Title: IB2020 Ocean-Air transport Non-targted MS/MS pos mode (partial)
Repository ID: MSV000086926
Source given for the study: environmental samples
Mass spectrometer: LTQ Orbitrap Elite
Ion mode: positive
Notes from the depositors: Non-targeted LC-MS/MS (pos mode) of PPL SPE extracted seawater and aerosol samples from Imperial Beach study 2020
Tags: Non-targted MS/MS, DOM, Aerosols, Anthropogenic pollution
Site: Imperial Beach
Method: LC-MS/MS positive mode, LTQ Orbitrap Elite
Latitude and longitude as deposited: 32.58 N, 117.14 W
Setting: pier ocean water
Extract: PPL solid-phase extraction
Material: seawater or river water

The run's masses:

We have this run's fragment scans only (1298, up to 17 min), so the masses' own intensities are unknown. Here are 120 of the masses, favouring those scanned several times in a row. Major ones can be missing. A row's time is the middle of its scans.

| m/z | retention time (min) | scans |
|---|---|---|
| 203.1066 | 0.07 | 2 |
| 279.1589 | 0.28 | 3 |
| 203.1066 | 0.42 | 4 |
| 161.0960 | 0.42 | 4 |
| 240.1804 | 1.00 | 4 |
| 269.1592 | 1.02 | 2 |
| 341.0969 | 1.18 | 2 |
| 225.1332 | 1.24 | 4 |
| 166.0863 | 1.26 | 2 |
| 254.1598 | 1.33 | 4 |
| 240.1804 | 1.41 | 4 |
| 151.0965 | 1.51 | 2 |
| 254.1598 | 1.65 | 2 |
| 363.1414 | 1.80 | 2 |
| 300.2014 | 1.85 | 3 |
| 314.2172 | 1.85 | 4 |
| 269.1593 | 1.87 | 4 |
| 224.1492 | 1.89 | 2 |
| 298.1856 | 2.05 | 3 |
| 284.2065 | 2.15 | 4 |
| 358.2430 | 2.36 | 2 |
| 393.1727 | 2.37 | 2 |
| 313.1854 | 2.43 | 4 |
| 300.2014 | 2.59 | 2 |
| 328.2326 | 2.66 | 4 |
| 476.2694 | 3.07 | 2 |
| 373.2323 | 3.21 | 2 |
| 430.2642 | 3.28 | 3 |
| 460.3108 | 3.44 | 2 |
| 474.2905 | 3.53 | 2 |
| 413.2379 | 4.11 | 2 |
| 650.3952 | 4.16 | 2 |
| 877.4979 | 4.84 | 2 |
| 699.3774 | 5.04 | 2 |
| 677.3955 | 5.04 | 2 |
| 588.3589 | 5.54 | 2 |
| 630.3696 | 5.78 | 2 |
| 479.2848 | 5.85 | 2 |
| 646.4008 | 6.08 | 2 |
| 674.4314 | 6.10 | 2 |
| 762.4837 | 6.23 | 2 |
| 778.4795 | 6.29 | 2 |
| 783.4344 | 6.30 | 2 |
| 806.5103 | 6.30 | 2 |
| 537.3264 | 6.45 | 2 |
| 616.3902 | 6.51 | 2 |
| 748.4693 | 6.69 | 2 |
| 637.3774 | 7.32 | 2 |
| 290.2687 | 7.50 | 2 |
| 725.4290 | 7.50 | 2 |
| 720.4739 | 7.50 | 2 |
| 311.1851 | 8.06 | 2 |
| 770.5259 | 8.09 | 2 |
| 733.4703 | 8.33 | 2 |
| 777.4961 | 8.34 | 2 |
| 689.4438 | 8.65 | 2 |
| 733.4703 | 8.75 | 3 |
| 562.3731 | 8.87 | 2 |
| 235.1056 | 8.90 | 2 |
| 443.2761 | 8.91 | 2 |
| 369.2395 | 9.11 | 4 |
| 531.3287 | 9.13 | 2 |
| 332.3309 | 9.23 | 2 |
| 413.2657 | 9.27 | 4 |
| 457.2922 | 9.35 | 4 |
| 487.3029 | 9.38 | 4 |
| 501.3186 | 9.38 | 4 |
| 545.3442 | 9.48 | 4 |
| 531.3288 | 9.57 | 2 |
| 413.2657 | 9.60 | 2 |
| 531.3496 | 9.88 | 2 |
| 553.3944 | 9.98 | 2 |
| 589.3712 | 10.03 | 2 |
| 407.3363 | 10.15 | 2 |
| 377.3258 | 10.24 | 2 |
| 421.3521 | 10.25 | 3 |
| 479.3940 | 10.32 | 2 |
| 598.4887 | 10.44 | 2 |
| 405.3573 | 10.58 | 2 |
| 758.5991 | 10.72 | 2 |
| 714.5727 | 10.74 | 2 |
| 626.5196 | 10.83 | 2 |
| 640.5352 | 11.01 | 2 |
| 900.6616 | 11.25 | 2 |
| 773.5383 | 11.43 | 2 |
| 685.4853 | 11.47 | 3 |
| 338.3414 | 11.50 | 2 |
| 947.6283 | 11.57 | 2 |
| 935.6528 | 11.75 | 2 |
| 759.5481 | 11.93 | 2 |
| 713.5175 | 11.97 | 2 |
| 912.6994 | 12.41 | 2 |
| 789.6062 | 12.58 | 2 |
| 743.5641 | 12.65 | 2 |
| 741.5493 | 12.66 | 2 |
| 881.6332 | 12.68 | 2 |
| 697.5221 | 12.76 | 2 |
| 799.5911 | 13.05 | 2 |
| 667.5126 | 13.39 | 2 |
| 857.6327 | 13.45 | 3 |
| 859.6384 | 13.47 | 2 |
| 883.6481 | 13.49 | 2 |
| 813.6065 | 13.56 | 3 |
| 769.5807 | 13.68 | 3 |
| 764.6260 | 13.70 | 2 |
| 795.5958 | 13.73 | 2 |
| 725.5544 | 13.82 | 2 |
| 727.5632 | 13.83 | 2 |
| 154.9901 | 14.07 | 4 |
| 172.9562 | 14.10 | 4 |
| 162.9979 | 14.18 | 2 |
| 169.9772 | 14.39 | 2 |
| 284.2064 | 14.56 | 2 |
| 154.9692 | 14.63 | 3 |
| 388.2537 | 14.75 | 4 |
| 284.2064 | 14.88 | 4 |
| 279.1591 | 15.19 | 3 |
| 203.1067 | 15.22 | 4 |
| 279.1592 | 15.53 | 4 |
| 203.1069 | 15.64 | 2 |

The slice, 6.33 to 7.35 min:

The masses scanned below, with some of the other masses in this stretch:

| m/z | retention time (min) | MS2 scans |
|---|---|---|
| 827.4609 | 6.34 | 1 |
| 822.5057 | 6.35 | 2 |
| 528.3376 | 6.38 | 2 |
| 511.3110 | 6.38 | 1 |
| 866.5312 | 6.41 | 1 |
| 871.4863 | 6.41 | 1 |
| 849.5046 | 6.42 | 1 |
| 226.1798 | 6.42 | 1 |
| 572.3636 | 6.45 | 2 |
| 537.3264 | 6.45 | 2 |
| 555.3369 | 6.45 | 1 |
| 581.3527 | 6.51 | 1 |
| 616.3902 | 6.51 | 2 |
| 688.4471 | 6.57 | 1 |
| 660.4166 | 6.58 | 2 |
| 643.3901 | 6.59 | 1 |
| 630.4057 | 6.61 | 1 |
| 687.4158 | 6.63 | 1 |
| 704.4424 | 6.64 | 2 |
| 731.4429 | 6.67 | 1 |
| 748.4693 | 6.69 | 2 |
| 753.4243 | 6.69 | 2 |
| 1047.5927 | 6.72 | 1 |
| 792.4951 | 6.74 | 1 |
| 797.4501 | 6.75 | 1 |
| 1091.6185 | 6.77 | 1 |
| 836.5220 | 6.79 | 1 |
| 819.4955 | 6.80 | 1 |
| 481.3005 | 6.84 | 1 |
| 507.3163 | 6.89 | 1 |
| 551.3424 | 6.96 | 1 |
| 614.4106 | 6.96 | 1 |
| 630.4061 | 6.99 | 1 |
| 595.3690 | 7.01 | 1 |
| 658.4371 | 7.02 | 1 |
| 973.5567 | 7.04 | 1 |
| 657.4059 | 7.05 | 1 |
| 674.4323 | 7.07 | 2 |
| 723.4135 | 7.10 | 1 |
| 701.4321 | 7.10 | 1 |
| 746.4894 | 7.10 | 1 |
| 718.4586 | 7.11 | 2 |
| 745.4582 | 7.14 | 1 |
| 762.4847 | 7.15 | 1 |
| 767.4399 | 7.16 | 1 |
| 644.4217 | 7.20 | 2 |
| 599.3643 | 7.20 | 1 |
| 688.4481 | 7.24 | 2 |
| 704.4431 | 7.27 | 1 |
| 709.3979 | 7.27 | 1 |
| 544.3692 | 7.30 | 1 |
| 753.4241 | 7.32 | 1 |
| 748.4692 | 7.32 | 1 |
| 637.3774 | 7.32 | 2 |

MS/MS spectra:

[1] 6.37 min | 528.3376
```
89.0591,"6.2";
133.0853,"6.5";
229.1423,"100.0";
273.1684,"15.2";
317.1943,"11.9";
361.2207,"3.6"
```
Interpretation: Likely formula C24H46O11 ([M+NH4]+, ion C24H50NO11+).
Annotated peaks:
- m/z 89.0591 C4H9O2+
- m/z 229.1423 C12H21O4+
- m/z 273.1684 C14H25O5+

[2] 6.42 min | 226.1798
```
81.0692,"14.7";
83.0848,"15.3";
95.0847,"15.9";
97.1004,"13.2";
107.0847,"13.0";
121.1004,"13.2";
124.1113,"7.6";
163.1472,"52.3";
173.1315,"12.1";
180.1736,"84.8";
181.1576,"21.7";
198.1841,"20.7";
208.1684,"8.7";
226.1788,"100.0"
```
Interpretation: Ion formula C13H24NO2+; adduct and structure open.
Annotated peaks:
- m/z 81.0692 C6H9+
- m/z 83.0848 C6H11+
- m/z 95.0847 C7H11+
- m/z 97.1004 C7H13+
- m/z 107.0847 C8H11+
- m/z 121.1004 C9H13+
- m/z 124.1113 C8H14N+
- m/z 163.1472 C12H19+ loss of CH5NO2
- m/z 173.1315 C13H17+ loss of 2 H2O + NH3
- m/z 180.1736 C12H22N+ loss of CH2O2
- m/z 181.1576 C12H21O+ loss of CH3NO
- m/z 198.1841 C12H24NO+ loss of CO
- m/z 208.1684 C13H22NO+ loss of H2O
- m/z 226.1788 C13H24NO2+ precursor

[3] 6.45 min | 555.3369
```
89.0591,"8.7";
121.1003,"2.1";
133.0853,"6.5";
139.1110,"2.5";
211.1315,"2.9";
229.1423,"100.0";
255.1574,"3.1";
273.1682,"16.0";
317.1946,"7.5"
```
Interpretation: Tentatively O=C(CCCCCCCCC(=O)OCCOCCOCCOCCO)OCCOCCOCCOCCO or a related isomer (C26H50O12, [M+H]+).
Annotated peaks:
- m/z 89.0591 C4H9O2+
- m/z 229.1423 C12H21O4+
- m/z 273.1682 C14H25O5+
- m/z 317.1946 C16H29O6+
Structure candidates for C26H50O12 [M+H]+, most likely first:
- O=C(CCCCCCCCC(=O)OCCOCCOCCOCCO)OCCOCCOCCOCCO (0.41)
- O=C(O)CCCCCCCCC(=O)OCCOCCOCCOCCOCCOCCOCCOCCO (in silico) (0.08)
- none of these (0.51)

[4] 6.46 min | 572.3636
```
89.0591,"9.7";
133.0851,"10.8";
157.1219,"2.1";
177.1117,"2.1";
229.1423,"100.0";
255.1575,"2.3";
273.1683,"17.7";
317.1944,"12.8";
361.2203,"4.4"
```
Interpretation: Comes out with scan 3, and together they fit one molecule, C26H50O12, as [M+H]+ there and [M+NH4]+ here. Tentatively O=C(CCCCCCCCC(=O)OCCOCCOCCOCCO)OCCOCCOCCOCCO (C26H50O12, [M+NH4]+).
Annotated peaks:
- m/z 89.0591 C4H9O2+
- m/z 229.1423 C12H21O4+
- m/z 273.1683 C14H25O5+
Structure candidates for C26H50O12 [M+NH4]+, most likely first:
- O=C(CCCCCCCCC(=O)OCCOCCOCCOCCO)OCCOCCOCCOCCO (0.67)
- none of these (0.33)

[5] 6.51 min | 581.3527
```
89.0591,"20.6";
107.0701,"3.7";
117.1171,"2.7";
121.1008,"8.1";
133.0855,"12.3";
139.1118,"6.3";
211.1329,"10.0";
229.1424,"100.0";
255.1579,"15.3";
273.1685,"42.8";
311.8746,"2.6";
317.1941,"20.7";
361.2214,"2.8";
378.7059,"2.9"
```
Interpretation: Best ion formula, uncertain: C28H53O12+.
Annotated peaks:
- m/z 89.0591 C4H9O2+
- m/z 121.1008 C9H13+
- m/z 139.1118 C9H15O+
- m/z 229.1424 C12H21O4+
- m/z 255.1579 C14H23O4+
- m/z 273.1685 C14H25O5+
- m/z 317.1941 C16H29O6+

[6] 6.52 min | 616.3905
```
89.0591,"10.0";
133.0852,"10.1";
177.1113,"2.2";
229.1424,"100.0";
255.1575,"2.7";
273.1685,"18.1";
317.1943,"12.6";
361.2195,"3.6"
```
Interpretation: Likely formula C28H54O13 ([M+NH4]+, ion C28H58NO13+).
Annotated peaks:
- m/z 89.0591 C4H9O2+
- m/z 229.1424 C12H21O4+
- m/z 273.1685 C14H25O5+
- m/z 317.1943 C16H29O6+
Structure candidates for C28H54O13 [M+NH4]+, most likely first:
- O=C(CCCCCCCCC(=O)OCCOCCOCCOCCOCCO)OCCOCCOCCOCCO (in silico) (0.09)
- O=C(O)CCCCCCCCC(=O)OCCOCCOCCOCCOCCOCCOCCOCCOCCO (in silico) (0.07)
- none of these (0.84)

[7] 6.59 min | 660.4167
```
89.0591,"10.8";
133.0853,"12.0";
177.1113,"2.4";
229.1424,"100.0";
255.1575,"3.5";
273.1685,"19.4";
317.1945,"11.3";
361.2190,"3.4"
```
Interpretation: Likely formula C30H58O14 ([M+NH4]+, ion C30H62NO14+).
Annotated peaks:
- m/z 89.0591 C4H9O2+
- m/z 229.1424 C12H21O4+
- m/z 273.1685 C14H25O5+
- m/z 317.1945 C16H29O6+
Structure candidates for C30H58O14 [M+NH4]+, most likely first:
- O=C(CCCCCCCCC(=O)OCCOCCOCCOCCOCCO)OCCOCCOCCOCCOCCO (in silico) (0.11)
- O=C(O)CCCCCCCCC(=O)OCCOCCOCCOCCOCCOCCOCCOCCOCCOCCO (in silico) (0.05)
- none of these (0.84)

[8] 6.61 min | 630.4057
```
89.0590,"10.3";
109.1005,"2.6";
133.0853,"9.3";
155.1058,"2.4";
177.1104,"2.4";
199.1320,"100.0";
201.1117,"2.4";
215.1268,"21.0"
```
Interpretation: Likely formula C29H56O13 ([M+NH4]+, ion C29H60NO13+).
Annotated peaks:
- m/z 89.0590 C4H9O2+
- m/z 199.1320 C11H19O3+
- m/z 215.1268 C11H19O4+

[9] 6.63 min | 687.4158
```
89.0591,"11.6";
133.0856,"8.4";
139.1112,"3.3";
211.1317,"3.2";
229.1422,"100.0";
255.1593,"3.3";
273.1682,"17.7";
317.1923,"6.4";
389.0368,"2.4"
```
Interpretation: Best ion formula, uncertain: C32H63O15+.
Annotated peaks:
- m/z 89.0591 C4H9O2+
- m/z 229.1422 C12H21O4+
- m/z 273.1682 C14H25O5+

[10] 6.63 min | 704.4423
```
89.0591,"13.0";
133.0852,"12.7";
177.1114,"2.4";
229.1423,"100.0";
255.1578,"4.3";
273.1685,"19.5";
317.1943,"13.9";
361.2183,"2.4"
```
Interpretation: Likely formula C32H62O15 ([M+NH4]+, ion C32H66NO15+).
Annotated peaks:
- m/z 89.0591 C4H9O2+
- m/z 229.1423 C12H21O4+
- m/z 255.1578 C14H23O4+
- m/z 273.1685 C14H25O5+
- m/z 317.1943 C16H29O6+
Structure candidates for C32H62O15 [M+NH4]+, most likely first:
- O=C(O)CCCCCCCCC(=O)OCCOCCOCCOCCOCCOCCOCCOCCOCCOCCOCCO (in silico) (0.12)
- O=C(CCCCCCCCC(=O)OCCOCCOCCOCCOCCOCCO)OCCOCCOCCOCCOCCO (in silico) (0.04)
- none of these (0.84)

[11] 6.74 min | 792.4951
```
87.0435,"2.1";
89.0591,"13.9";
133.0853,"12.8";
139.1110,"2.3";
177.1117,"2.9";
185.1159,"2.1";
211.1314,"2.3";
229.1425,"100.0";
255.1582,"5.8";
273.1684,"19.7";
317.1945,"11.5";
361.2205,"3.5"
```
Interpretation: Likely formula C36H70O17 ([M+NH4]+, ion C36H74NO17+).
Annotated peaks:
- m/z 89.0591 C4H9O2+
- m/z 229.1425 C12H21O4+
- m/z 255.1582 C14H23O4+
- m/z 273.1684 C14H25O5+
- m/z 317.1945 C16H29O6+

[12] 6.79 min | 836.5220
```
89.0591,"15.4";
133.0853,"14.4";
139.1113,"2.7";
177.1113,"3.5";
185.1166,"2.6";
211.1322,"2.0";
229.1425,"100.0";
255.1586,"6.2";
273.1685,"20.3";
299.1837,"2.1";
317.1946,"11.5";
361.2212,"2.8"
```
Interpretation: Likely formula C38H74O18 ([M+NH4]+, ion C38H78NO18+).
Annotated peaks:
- m/z 89.0591 C4H9O2+
- m/z 229.1425 C12H21O4+
- m/z 255.1586 C14H23O4+
- m/z 273.1685 C14H25O5+
- m/z 317.1946 C16H29O6+
Structure candidates for C38H74O18 [M+NH4]+, most likely first:
- O=C(O)CCCCCCCCC(=O)OCCOCCOCCOCCOCCOCCOCCOCCOCCOCCOCCOCCOCCOCCO (in silico) (0.09)
- O=C(CCCCCCCCC(=O)OCCOCCOCCOCCOCCOCCOCCO)OCCOCCOCCOCCOCCOCCOCCO (in silico) (0.04)
- none of these (0.87)

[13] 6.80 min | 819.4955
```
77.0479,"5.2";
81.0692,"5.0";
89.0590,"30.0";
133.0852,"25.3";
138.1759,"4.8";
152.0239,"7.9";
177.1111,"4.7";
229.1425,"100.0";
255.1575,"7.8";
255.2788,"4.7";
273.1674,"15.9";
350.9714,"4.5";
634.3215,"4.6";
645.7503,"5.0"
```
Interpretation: Elutes with scan 12, and the two masses fit one molecule, C38H74O18, as [M+NH4]+ there and [M+H]+ here. So this ion is probably C38H75O18+.
Annotated peaks:
- m/z 81.0692 C6H9+
- m/z 89.0590 C4H9O2+
- m/z 177.1111 C8H17O4+
- m/z 229.1425 C12H21O4+
- m/z 255.1575 C14H23O4+
- m/z 273.1674 C14H25O5+

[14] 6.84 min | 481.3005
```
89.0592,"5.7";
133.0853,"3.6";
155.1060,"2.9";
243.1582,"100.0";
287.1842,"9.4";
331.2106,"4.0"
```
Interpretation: Best ion formula, uncertain: C23H45O10+. This ion alone may not settle the call.
Annotated peaks:
- m/z 89.0592 C4H9O2+
- m/z 243.1582 C13H23O4+
- m/z 287.1842 C15H27O5+

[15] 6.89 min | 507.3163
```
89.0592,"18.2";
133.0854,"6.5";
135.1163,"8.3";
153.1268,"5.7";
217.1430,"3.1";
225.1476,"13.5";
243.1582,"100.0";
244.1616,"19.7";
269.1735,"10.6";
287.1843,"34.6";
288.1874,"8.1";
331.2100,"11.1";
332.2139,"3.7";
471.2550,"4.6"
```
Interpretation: By mass alone: 153.1268 C10H17O+, 135.1163 C10H15+, 89.0592 C4H9O2+. Possible markers: 89.0592 (polyethylene glycol unit).

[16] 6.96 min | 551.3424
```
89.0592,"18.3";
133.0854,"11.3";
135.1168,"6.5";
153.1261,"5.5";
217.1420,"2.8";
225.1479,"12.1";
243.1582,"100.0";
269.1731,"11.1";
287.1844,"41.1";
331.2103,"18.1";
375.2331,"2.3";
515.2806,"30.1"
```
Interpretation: Best ion formula, uncertain: C27H51O11+. This ion alone may not settle the call.
Annotated peaks:
- m/z 89.0592 C4H9O2+
- m/z 135.1168 C10H15+
- m/z 153.1261 C10H17O+
- m/z 225.1479 C13H21O3+
- m/z 243.1582 C13H23O4+
- m/z 269.1731 C15H25O4+
- m/z 287.1844 C15H27O5+
- m/z 331.2103 C17H31O6+

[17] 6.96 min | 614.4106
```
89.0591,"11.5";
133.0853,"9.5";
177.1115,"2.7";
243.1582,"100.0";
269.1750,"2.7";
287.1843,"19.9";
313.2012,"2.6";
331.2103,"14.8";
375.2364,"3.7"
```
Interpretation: Likely formula C29H56O12 ([M+NH4]+, ion C29H60NO12+).
Annotated peaks:
- m/z 89.0591 C4H9O2+
- m/z 243.1582 C13H23O4+
- m/z 287.1843 C15H27O5+
- m/z 331.2103 C17H31O6+

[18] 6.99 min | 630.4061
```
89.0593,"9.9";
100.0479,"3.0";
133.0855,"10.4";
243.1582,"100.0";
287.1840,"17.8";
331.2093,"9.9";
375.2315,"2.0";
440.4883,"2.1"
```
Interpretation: Likely formula C29H56O13 ([M+NH4]+, ion C29H60NO13+).
Annotated peaks:
- m/z 89.0593 C4H9O2+
- m/z 243.1582 C13H23O4+
- m/z 287.1840 C15H27O5+
- m/z 331.2093 C17H31O6+
Structure candidates for C29H56O13 [M+NH4]+, most likely first:
- O=C(O)CCCCCCCCCC(=O)OCCOCCOCCOCCOCCOCCOCCOCCOCCO (in silico) (0.09)
- O=C(CCCCCCCCCC(=O)OCCOCCOCCOCCOCCO)OCCOCCOCCOCCO (in silico) (0.03)
- none of these (0.88)

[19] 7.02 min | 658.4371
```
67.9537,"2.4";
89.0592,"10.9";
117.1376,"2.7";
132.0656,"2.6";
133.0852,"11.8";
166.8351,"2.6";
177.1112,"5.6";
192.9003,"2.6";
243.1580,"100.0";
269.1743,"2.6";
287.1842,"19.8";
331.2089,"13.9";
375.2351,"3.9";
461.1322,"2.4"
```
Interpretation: Formula candidates: C31H64NO13+ 0.60. The first would be C31H60O13 as [M+NH4]+. If C31H64NO13+: peaks explained: 331.2089 C17H31O6+, 287.1842 C15H27O5+, 243.1580 C13H23O4+, 177.1112 C8H17O4+, 89.0592 C4H9O2+.

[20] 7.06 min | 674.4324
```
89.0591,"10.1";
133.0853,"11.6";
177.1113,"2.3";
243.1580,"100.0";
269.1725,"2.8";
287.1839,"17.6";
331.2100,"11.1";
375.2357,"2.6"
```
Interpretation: Likely formula C31H60O14 ([M+NH4]+, ion C31H64NO14+).
Annotated peaks:
- m/z 89.0591 C4H9O2+
- m/z 243.1580 C13H23O4+
- m/z 287.1839 C15H27O5+
- m/z 331.2100 C17H31O6+
Structure candidates for C31H60O14 [M+NH4]+, most likely first:
- O=C(O)CCCCCCCCCC(=O)OCCOCCOCCOCCOCCOCCOCCOCCOCCOCCO (in silico) (0.09)
- O=C(CCCCCCCCCC(=O)OCCOCCOCCOCCOCCOCCO)OCCOCCOCCOCCO (in silico) (0.03)
- none of these (0.88)

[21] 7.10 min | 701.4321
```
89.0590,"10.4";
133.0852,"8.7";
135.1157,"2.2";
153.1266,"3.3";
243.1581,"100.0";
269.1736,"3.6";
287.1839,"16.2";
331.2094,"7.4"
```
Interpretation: Best ion formula, uncertain: C33H65O15+. This ion alone may not settle the call.
Annotated peaks:
- m/z 89.0590 C4H9O2+
- m/z 243.1581 C13H23O4+
- m/z 287.1839 C15H27O5+
- m/z 331.2094 C17H31O6+

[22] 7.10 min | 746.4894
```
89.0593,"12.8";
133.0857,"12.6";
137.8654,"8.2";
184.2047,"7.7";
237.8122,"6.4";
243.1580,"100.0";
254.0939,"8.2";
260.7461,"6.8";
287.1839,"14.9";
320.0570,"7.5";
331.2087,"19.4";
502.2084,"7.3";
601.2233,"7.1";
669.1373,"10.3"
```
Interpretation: By mass alone: 89.0593 C4H9O2+. Formula candidates: C35H72NO15+ 0.28.

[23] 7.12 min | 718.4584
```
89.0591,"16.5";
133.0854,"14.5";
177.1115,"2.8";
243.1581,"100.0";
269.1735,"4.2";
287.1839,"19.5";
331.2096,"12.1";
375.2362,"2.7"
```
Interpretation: Likely formula C33H64O15 ([M+NH4]+, ion C33H68NO15+).
Annotated peaks:
- m/z 89.0591 C4H9O2+
- m/z 243.1581 C13H23O4+
- m/z 269.1735 C15H25O4+
- m/z 287.1839 C15H27O5+
- m/z 331.2096 C17H31O6+

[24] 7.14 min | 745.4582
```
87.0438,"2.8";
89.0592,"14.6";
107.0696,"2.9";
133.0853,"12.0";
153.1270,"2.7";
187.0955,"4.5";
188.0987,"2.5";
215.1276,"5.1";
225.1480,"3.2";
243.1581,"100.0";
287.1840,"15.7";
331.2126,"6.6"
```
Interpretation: Best ion formula, uncertain: C35H69O16+. This ion alone may not settle the call.
Annotated peaks:
- m/z 89.0592 C4H9O2+
- m/z 187.0955 C9H15O4+
- m/z 215.1276 C11H19O4+
- m/z 243.1581 C13H23O4+
- m/z 287.1840 C15H27O5+

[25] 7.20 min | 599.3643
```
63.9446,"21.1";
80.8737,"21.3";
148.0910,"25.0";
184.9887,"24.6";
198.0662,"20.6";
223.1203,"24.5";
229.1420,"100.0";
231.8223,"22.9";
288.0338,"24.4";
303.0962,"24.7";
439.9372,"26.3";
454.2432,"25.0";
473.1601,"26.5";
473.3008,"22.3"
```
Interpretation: Best ion formula, uncertain: C28H55O13+. This ion alone may not settle the call.

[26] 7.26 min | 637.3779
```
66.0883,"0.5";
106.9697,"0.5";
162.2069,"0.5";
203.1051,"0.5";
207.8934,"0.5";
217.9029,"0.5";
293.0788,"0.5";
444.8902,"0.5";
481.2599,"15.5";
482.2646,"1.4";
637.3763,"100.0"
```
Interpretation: Formula candidates: C35H59O6P2+ 0.11.

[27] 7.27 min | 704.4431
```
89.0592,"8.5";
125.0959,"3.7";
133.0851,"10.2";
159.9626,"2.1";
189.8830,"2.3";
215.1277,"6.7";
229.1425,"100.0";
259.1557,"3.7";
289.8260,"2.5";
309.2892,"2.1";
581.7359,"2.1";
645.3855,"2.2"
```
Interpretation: Likely formula C32H62O15 ([M+NH4]+, ion C32H66NO15+).
Annotated peaks:
- m/z 89.0592 C4H9O2+
- m/z 229.1425 C12H21O4+
Structure candidates for C32H62O15 [M+NH4]+, most likely first:
- COC(=O)CCCCCCCC(=O)OCCOCCOCCOCCOCCOCCOCCOCCOCCOCCOCCO (in silico) (0.16)
- none of these (0.84)

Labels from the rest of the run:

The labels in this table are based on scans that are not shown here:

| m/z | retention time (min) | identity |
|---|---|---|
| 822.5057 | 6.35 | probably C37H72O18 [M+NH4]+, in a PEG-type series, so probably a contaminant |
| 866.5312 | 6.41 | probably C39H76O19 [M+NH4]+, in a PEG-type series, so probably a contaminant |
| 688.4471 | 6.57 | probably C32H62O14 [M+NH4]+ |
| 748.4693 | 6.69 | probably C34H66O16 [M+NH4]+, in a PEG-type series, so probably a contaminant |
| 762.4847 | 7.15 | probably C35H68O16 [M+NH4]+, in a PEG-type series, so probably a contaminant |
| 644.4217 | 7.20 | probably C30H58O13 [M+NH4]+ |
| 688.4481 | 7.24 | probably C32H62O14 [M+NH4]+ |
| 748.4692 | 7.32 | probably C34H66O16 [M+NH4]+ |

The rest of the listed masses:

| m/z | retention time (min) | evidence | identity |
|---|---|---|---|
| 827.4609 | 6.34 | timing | probably [M+Na]+ of the molecule that gives 822.5057 (C37H72O18), in a PEG-type series, so probably a contaminant |
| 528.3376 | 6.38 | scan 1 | probably C24H46O11 [M+NH4]+, in a PEG-type series, so probably a contaminant |
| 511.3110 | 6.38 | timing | probably [M+H]+ of the molecule that gives 528.3376 (C24H46O11), in a PEG-type series, so probably a contaminant |
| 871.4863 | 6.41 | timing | probably [M+Na]+ of the molecule that gives 866.5312 (C39H76O19), in a PEG-type series, so probably a contaminant |
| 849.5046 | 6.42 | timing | probably [M+H]+ of the molecule that gives 866.5312 (C39H76O19), in a PEG-type series, so probably a contaminant |
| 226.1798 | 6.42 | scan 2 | C13H24NO2+ |
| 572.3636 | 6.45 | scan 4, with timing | probably [M+NH4]+ of the molecule that gives 555.3369 (tentatively O=C(CCCCCCCCC(=O)OCCOCCOCCOCCO)OCCOCCOCCOCCO or an isomer), usually a lab contaminant |
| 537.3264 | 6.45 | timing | probably [M+H-H2O]+ of the molecule that gives 555.3369 (tentatively O=C(CCCCCCCCC(=O)OCCOCCOCCOCCO)OCCOCCOCCOCCO or an isomer), usually a lab contaminant |
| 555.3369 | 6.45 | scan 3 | tentatively O=C(CCCCCCCCC(=O)OCCOCCOCCOCCO)OCCOCCOCCOCCO or an isomer, C26H50O12 [M+H]+, usually a lab contaminant |
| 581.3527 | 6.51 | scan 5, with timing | probably [M+H-H2O]+ of the molecule that gives 616.3902 (C28H54O13), in a PEG-type series, so probably a contaminant |
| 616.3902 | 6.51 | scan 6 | probably C28H54O13 [M+NH4]+, in a PEG-type series, so probably a contaminant |
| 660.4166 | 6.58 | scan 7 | probably C30H58O14 [M+NH4]+, in a PEG-type series, so probably a contaminant |
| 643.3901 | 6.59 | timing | probably [M+H]+ of the molecule that gives 660.4166 (C30H58O14), in a PEG-type series, so probably a contaminant |
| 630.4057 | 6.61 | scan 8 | probably C29H56O13 [M+NH4]+, in a PEG-type series, so probably a contaminant |
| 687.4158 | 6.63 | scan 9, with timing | probably [M+H]+ of the molecule that gives 704.4424 (C32H62O15), in a PEG-type series, so probably a contaminant |
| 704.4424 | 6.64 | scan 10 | probably C32H62O15 [M+NH4]+, in a PEG-type series, so probably a contaminant |
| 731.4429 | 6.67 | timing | probably [M+H]+ of the molecule that gives 748.4693 (C34H66O16), in a PEG-type series, so probably a contaminant |
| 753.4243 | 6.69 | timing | probably [M+Na]+ of the molecule that gives 748.4693 (C34H66O16), in a PEG-type series, so probably a contaminant |
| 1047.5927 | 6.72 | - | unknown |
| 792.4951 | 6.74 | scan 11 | probably C36H70O17 [M+NH4]+, in a PEG-type series, so probably a contaminant |
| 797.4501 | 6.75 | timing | probably [M+Na]+ of the molecule that gives 792.4951 (C36H70O17), in a PEG-type series, so probably a contaminant |
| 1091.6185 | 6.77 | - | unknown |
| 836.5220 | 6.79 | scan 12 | probably C38H74O18 [M+NH4]+, in a PEG-type series, so probably a contaminant |
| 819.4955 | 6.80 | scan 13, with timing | probably [M+H]+ of the molecule that gives 836.5220 (C38H74O18), in a PEG-type series, so probably a contaminant |
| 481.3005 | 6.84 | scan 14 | tentatively C23H45O10+ |
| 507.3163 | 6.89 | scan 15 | unknown |
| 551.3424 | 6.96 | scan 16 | tentatively C27H51O11+ |
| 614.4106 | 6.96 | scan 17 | probably C29H56O12 [M+NH4]+ |
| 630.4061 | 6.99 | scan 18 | probably C29H56O13 [M+NH4]+, in a PEG-type series, so probably a contaminant |
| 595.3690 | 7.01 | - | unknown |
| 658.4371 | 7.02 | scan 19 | unknown |
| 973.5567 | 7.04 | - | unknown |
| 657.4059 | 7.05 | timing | probably [M+H]+ of the molecule that gives 674.4323 (C31H60O14), in a PEG-type series, so probably a contaminant |
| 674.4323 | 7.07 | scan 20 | probably C31H60O14 [M+NH4]+, in a PEG-type series, so probably a contaminant |
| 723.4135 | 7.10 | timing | probably [M+Na]+ of the molecule that gives 718.4586 (C33H64O15), in a PEG-type series, so probably a contaminant |
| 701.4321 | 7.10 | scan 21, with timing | probably [M+H]+ of the molecule that gives 718.4586 (C33H64O15), in a PEG-type series, so probably a contaminant |
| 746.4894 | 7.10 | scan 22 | unknown |
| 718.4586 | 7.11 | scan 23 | probably C33H64O15 [M+NH4]+, in a PEG-type series, so probably a contaminant |
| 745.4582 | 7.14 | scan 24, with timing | probably [M+H]+ of the molecule that gives 762.4847 (C35H68O16), in a PEG-type series, so probably a contaminant |
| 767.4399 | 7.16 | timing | probably [M+Na]+ of the molecule that gives 762.4847 (C35H68O16), in a PEG-type series, so probably a contaminant |
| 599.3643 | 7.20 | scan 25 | tentatively C28H55O13+ |
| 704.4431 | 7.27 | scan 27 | probably C32H62O15 [M+NH4]+ |
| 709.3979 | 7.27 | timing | probably [M+Na]+ of the molecule that gives 704.4431 (C32H62O15) |
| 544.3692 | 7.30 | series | likely an ethoxylated polymer, in a series with steps of C2H4O |
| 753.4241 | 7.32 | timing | probably [M+Na]+ of the molecule that gives 748.4692 (C34H66O16) |
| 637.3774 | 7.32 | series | likely an ethoxylated polymer, in a series with steps of C2H4O |

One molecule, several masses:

- At 6.35 min, 2 masses probably come from one molecule, C37H72O18, in a PEG-type series, so probably a contaminant: 822.5057 [M+NH4]+ and 827.4609 [M+Na]+.
- At 6.38 min, 2 masses probably come from one molecule, C24H46O11, in a PEG-type series, so probably a contaminant: 528.3376 [M+NH4]+ and 511.3110 [M+H]+.
- At 6.41 min, 3 masses probably come from one molecule, C39H76O19, in a PEG-type series, so probably a contaminant: 866.5312 [M+NH4]+, 849.5046 [M+H]+ and 871.4863 [M+Na]+.
- At 6.45 min, 3 masses probably come from one molecule, tentatively O=C(CCCCCCCCC(=O)OCCOCCOCCOCCO)OCCOCCOCCOCCO or an isomer (C26H50O12), usually a lab contaminant: 555.3369 [M+H]+, 572.3636 [M+NH4]+ and 537.3264 [M+H-H2O]+.
- At 6.51 min, 2 masses probably come from one molecule, C28H54O13, in a PEG-type series, so probably a contaminant: 616.3902 [M+NH4]+ and 581.3527 [M+H-H2O]+.
- At 6.58 min, 2 masses probably come from one molecule, C30H58O14, in a PEG-type series, so probably a contaminant: 660.4166 [M+NH4]+ and 643.3901 [M+H]+.
- At 6.64 min, 2 masses probably come from one molecule, C32H62O15, in a PEG-type series, so probably a contaminant: 704.4424 [M+NH4]+ and 687.4158 [M+H]+.
- At 6.69 min, 3 masses probably come from one molecule, C34H66O16, in a PEG-type series, so probably a contaminant: 748.4693 [M+NH4]+, 731.4429 [M+H]+ and 753.4243 [M+Na]+.
- At 6.74 min, 2 masses probably come from one molecule, C36H70O17, in a PEG-type series, so probably a contaminant: 792.4951 [M+NH4]+ and 797.4501 [M+Na]+.
- At 6.79 min, 2 masses probably come from one molecule, C38H74O18, in a PEG-type series, so probably a contaminant: 836.5220 [M+NH4]+ and 819.4955 [M+H]+.
- At 7.07 min, 2 masses probably come from one molecule, C31H60O14, in a PEG-type series, so probably a contaminant: 674.4323 [M+NH4]+ and 657.4059 [M+H]+.
- At 7.11 min, 3 masses probably come from one molecule, C33H64O15, in a PEG-type series, so probably a contaminant: 718.4586 [M+NH4]+, 701.4321 [M+H]+ and 723.4135 [M+Na]+.
- At 7.15 min, 3 masses probably come from one molecule, C35H68O16, in a PEG-type series, so probably a contaminant: 762.4847 [M+NH4]+, 745.4582 [M+H]+ and 767.4399 [M+Na]+.
- At 7.27 min, 2 masses probably come from one molecule, C32H62O15: 704.4431 [M+NH4]+ and 709.3979 [M+Na]+.
- At 7.32 min, 2 masses probably come from one molecule, C34H66O16: 748.4692 [M+NH4]+ and 753.4241 [M+Na]+.